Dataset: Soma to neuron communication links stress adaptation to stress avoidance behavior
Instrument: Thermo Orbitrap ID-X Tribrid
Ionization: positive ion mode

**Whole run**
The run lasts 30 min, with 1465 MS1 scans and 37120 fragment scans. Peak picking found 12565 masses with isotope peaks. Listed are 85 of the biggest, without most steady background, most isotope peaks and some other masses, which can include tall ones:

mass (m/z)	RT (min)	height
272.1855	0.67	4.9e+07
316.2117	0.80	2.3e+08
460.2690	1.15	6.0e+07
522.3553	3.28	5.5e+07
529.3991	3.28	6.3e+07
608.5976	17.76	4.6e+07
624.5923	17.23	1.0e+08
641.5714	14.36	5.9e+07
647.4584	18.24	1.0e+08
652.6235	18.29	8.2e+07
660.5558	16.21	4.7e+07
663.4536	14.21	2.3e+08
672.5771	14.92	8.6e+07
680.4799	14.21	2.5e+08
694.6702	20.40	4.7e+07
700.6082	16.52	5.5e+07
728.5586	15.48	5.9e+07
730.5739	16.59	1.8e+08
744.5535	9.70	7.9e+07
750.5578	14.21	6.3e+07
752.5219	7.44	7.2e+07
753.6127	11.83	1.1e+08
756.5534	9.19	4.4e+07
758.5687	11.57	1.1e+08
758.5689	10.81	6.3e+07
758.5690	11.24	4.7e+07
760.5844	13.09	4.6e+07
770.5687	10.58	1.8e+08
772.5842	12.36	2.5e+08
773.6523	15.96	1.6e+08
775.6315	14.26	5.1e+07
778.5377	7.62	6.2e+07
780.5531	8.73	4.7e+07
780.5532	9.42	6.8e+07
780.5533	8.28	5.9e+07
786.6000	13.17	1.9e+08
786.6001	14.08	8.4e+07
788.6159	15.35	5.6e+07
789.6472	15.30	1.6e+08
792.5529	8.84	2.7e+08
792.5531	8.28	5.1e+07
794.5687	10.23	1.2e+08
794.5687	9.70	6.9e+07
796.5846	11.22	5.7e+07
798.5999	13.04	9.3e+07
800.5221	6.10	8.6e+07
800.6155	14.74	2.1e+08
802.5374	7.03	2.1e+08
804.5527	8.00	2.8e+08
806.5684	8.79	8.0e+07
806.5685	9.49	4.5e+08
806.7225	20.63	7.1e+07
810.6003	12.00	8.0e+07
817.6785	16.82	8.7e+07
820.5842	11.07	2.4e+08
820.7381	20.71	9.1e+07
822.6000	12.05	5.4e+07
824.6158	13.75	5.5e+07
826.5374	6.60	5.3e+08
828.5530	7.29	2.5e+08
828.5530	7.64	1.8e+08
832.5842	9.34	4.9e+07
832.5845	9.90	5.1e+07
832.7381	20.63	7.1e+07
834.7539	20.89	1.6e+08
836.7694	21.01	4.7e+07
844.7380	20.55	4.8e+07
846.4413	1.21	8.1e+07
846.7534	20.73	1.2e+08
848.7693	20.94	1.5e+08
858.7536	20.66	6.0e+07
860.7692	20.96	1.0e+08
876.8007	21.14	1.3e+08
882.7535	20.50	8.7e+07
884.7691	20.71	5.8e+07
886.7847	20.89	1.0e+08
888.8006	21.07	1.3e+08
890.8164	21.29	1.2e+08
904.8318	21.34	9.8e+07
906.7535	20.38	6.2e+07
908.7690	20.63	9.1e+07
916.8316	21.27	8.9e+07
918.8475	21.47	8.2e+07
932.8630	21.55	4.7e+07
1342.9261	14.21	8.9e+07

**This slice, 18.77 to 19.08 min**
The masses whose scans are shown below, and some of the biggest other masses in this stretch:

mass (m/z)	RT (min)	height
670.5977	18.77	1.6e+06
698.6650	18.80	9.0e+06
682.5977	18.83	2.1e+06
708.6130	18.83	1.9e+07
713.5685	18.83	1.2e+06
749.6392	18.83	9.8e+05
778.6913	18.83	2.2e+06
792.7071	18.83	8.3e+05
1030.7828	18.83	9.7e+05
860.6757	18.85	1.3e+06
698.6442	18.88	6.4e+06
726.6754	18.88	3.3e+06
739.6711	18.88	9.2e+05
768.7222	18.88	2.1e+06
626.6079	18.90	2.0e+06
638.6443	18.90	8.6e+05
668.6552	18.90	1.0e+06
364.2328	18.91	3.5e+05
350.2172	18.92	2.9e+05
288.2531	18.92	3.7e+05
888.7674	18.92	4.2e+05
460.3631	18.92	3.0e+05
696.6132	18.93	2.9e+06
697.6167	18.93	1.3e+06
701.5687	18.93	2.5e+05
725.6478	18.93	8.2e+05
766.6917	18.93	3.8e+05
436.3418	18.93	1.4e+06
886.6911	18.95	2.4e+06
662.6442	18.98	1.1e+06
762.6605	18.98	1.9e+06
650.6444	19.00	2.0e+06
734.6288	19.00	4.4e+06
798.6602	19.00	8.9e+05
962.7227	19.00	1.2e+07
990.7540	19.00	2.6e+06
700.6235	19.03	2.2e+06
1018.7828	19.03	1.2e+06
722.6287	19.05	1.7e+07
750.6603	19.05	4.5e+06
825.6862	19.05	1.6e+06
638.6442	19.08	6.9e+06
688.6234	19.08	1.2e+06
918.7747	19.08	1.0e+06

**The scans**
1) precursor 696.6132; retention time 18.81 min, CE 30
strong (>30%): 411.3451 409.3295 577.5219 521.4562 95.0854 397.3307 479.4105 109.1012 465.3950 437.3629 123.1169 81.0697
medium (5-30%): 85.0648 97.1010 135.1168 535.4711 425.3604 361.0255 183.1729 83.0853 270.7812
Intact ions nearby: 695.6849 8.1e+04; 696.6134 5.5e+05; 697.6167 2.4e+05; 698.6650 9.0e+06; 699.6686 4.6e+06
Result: Composition C42H82NO6+; not identified further. Estimated probability 1.00. Class: Glycerolipids.
Peak formulas, by exact mass: 577.5219 = C40H67NO+•; 535.4711 = C34H63O4+; 521.4562 = C33H61O4+; 437.3629 = C27H49O4+; 425.3604 = C26H49O4+; 411.3451 = C25H47O4+; 409.3295 = C25H45O4+; 397.3307 = C24H45O4+; 183.1729 = C12H23O+; 135.1168 = C10H15+; 123.1169 = C9H15+; 109.1012 = C8H13+; 97.1010 = C7H13+; 95.0854 = C7H11+; 85.0648 = C5H9O+; 83.0853 = C6H11+; 81.0697 = C6H9+

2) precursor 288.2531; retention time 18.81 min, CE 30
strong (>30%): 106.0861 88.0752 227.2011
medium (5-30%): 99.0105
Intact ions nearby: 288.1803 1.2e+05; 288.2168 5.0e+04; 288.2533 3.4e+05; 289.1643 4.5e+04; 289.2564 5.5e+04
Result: [M+H]+ of C16H33NO3: Lauryl diethanolamide, CCCCCCCCCCCC(=O)N(CCO)CCO, or an isomer much like it. Estimated probability 0.99. Class: Fatty Acyls.
Possible structures for C16H33NO3 [M+H]+ (probability): Lauryl diethanolamide, CCCCCCCCCCCC(=O)N(CCO)CCO 0.16; other 0.84
Peak formulas, by exact mass: 106.0861 = C4H12NO2+; 88.0752 = C4H10NO+

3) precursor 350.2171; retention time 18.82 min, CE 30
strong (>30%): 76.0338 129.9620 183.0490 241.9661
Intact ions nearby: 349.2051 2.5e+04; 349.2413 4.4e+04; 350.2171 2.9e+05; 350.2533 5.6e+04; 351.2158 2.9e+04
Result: Composition C16H32NO7+; not identified further. A better scan would help confirm this. Some main peaks are unassigned, so the spectrum may be mixed.

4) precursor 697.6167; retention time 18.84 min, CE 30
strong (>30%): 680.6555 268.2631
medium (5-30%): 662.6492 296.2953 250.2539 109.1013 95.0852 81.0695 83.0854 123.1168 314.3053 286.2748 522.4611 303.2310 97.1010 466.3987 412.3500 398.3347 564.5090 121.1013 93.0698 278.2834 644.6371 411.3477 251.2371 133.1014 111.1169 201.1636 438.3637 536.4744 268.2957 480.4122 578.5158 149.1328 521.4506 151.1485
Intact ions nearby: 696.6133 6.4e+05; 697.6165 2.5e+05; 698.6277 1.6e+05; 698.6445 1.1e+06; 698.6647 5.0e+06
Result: Ion formula probably C42H82NO6+. What was isolated is the M+1 isotope of that ion.

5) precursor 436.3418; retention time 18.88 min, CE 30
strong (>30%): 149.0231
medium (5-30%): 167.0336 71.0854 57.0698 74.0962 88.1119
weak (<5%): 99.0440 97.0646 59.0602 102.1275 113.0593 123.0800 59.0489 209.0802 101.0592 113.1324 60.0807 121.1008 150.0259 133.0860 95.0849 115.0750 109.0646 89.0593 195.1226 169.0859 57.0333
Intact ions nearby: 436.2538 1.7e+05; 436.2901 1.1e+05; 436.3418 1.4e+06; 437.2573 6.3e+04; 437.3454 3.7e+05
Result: Likely formula C26H42O4 ([M+NH4]+, ion C26H46NO4+). Estimated probability 0.91. Class: Benzene and substituted derivatives.
Possible structures for C26H42O4 [M+NH4]+ (probability): Dinonyl phthalate, CCCCCCCCCOC(=O)c1ccccc1C(=O)OCCCCCCCCC 0.11; Octyl decyl phthalate, CCCCCCCCCCOC(=O)c1ccccc1C(=O)OCCCCCCCC 0.05; 1-O-heptyl 2-O-undecyl benzene-1,2-dicarboxylate, CCCCCCCCCCCOC(=O)c1ccccc1C(=O)OCCCCCCC 0.04; bis(2-ethylheptyl) benzene-1,2-dicarboxylate, CCCCCC(CC)COC(=O)c1ccccc1C(=O)OCC(CC)CCCCC 0.03; other 0.77
Peak formulas, by exact mass: 167.0336 = C8H7O4+; 149.0231 = C8H5O3+; 71.0854 = C5H11+; 57.0698 = C4H9+

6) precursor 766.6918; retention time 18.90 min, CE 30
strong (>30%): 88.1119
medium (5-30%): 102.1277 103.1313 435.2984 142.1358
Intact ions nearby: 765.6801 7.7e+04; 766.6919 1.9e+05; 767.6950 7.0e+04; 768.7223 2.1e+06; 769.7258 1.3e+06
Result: Ion formula probably C47H92NO6+. Estimated probability 0.66.

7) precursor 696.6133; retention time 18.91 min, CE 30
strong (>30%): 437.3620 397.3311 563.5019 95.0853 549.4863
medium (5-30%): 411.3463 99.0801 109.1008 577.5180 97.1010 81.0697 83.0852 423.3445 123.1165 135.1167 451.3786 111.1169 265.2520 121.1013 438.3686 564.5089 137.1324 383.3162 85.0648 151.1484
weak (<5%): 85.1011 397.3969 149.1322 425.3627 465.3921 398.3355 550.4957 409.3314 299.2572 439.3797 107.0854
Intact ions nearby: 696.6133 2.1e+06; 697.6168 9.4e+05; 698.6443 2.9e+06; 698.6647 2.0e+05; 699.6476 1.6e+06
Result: Level 3: TG 39:1 | C42H78O6 | [M+NH4]+.
Peak formulas, by exact mass: 577.5180 = C37H69O4+; 563.5019 = C36H67O4+; 549.4863 = C35H65O4+; 465.3921 = C29H53O4+; 437.3620 = C27H49O4+; 425.3627 = C26H49O4+; 411.3463 = C25H47O4+; 397.3311 = C24H45O4+; 265.2520 = C18H33O+; 151.1484 = C11H19+; 149.1322 = C11H17+; 137.1324 = C10H17+; 135.1167 = C10H15+; 123.1165 = C9H15+; 121.1013 = C9H13+; 111.1169 = C8H15+; 109.1008 = C8H13+; 99.0801 = C6H11O+; 97.1010 = C7H13+; 95.0853 = C7H11+; 85.1011 = C6H13+; 85.0648 = C5H9O+; 83.0852 = C6H11+; 81.0697 = C6H9+

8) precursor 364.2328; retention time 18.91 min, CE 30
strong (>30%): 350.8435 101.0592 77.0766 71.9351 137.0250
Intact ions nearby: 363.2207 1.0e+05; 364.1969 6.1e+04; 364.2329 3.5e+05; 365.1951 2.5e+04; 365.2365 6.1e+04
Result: Ion formula probably C17H34NO7+. Another ion of the same compound would help confirm this. Some main peaks are unassigned, so the spectrum may be mixed.

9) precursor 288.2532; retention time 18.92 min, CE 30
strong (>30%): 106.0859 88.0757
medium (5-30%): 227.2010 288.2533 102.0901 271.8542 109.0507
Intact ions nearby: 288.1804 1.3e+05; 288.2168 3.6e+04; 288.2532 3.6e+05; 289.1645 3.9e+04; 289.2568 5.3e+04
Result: [M+H]+ of C16H33NO3: Lauryl diethanolamide, CCCCCCCCCCCC(=O)N(CCO)CCO, or an isomer much like it. Estimated probability 0.98. Class: Fatty Acyls.
Possible structures for C16H33NO3 [M+H]+ (probability): Lauryl diethanolamide, CCCCCCCCCCCC(=O)N(CCO)CCO 0.16; other 0.84
Peak formulas, by exact mass: 288.2533 = C16H34NO3+ precursor; 227.2010 = C14H27O2+; 106.0859 = C4H12NO2+; 88.0757 = C4H10NO+

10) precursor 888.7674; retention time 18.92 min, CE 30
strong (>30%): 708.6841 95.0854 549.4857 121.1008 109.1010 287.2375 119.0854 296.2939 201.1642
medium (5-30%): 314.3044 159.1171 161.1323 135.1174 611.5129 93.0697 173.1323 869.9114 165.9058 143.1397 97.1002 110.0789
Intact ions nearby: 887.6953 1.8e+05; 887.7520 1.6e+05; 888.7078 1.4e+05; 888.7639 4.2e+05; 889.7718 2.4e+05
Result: Small ions: 173.1323 C13H17+, 161.1323 C12H17+, 121.1008 C9H13+, 119.0854 C9H11+, 109.1010 C8H13+, 95.0854 C7H11+, 93.0697 C7H9+. No formula scored well. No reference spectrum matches.

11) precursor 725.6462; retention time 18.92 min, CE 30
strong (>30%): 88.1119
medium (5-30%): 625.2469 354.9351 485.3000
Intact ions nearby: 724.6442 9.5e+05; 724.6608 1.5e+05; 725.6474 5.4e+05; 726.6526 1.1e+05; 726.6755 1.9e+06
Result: Ion formula probably C44H86NO6+. Estimated probability 0.85. Class: Glycerolipids. What was isolated is the M+1 isotope of that ion.

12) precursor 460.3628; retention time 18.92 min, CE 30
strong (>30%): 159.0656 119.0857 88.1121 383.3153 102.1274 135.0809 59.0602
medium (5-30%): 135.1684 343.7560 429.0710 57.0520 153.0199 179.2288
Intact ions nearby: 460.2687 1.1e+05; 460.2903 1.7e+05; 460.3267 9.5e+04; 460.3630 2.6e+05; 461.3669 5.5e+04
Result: Composition C25H50NO6+; not identified further. Estimated probability 0.96.
Peak formulas, by exact mass: 383.3153 = C23H43O4+; 159.0656 = C7H11O4+; 135.0809 = C9H11O+; 119.0857 = C9H11+

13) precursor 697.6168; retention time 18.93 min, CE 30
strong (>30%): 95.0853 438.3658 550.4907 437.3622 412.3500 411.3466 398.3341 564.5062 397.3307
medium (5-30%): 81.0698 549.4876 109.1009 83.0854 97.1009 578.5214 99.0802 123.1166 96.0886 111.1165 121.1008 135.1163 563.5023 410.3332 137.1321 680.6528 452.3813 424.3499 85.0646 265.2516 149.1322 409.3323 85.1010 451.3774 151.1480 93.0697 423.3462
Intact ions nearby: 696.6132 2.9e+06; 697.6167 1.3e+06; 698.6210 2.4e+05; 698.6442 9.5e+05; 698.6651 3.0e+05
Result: Ion formula probably C42H82NO6+.

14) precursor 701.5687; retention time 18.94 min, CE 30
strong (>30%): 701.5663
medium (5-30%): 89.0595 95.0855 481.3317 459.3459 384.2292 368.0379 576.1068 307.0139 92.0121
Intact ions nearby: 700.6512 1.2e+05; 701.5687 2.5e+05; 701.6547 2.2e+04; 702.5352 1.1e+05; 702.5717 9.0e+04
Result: Appears at about the same time as scan 7, and the two masses fit one molecule, C42H78O6, as [M+NH4]+ there and [M+Na]+ here. So this ion is probably C42H78NaO6+.

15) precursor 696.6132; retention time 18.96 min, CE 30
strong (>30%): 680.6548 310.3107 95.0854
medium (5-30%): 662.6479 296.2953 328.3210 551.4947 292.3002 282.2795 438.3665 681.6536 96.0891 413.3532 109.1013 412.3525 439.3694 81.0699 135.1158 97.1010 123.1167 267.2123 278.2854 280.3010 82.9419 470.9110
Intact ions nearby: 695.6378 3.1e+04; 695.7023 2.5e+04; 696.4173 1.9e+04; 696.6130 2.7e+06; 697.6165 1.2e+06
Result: Ion formula probably C42H82NO6+. A better scan would help confirm this.

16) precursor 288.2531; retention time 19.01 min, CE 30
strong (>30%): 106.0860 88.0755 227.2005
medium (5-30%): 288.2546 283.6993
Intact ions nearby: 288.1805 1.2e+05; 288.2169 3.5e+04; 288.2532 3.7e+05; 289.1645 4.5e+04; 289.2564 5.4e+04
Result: [M+H]+ of C16H33NO3: Lauryl diethanolamide, CCCCCCCCCCCC(=O)N(CCO)CCO, or an isomer much like it. Estimated probability 0.99. Class: Fatty Acyls.
Possible structures for C16H33NO3 [M+H]+ (probability): Lauryl diethanolamide, CCCCCCCCCCCC(=O)N(CCO)CCO 0.16; other 0.84
Peak formulas, by exact mass: 288.2546 = C16H34NO3+ precursor; 227.2005 = C14H27O2+; 106.0860 = C4H12NO2+; 88.0755 = C4H10NO+

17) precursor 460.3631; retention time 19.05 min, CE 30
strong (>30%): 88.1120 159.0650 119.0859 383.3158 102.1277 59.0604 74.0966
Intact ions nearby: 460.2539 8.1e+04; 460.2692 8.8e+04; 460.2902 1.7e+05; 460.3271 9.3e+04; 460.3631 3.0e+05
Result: Composition C25H50NO6+; not identified further. Estimated probability 0.96.
Peak formulas, by exact mass: 383.3158 = C23H43O4+; 159.0650 = C7H11O4+; 119.0859 = C9H11+

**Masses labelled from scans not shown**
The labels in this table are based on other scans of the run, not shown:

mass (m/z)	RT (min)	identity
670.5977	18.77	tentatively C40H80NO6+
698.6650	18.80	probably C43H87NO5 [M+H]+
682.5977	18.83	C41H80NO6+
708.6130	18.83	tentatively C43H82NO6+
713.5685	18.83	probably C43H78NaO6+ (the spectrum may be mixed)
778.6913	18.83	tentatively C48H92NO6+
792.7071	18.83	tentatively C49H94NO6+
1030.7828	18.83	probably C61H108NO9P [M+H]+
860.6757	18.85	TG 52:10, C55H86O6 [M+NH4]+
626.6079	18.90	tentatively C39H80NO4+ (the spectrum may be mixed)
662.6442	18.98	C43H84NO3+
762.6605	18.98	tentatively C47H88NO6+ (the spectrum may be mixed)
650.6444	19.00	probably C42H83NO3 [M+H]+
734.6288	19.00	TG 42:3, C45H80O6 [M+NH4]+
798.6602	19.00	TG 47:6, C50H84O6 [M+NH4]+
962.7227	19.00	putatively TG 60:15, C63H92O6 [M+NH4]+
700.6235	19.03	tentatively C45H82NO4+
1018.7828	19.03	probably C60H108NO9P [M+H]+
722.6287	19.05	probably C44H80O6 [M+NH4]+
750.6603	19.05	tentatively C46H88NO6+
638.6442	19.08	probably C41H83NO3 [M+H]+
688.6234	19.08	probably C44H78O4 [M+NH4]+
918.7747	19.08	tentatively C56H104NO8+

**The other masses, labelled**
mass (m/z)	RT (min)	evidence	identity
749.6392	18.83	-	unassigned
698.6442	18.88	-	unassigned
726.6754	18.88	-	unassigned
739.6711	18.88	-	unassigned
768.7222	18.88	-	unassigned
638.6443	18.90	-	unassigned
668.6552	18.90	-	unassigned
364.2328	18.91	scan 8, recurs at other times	tentatively C17H34NO7+ (the spectrum may be mixed) (perhaps background, or a peak's tail)
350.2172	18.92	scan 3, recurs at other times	probably C16H32NO7+ (the spectrum may be mixed) (perhaps background, or a peak's tail)
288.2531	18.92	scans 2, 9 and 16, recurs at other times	Lauryl diethanolamide or an isomer, C16H33NO3 [M+H]+, usually a lab contaminant (perhaps background, or a peak's tail)
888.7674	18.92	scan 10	unassigned
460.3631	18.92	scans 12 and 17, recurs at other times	C25H50NO6+ (perhaps background, or a peak's tail)
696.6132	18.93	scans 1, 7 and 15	TG 39:1, C42H78O6 [M+NH4]+
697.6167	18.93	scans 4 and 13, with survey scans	probably an isotope peak of 696.6132
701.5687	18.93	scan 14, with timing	probably [M+Na]+ of the molecule that gives 696.6132 (TG 39:1)
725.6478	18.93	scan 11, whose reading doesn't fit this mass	unassigned
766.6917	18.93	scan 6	tentatively C47H92NO6+
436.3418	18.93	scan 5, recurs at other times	probably C26H42O4 [M+NH4]+ (perhaps background, or a peak's tail)
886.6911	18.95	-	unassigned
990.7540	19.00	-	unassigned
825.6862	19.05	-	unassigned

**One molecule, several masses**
- At 18.93 min, 2 masses probably come from one molecule, TG 39:1 (C42H78O6): 696.6132 [M+NH4]+ and 701.5687 [M+Na]+.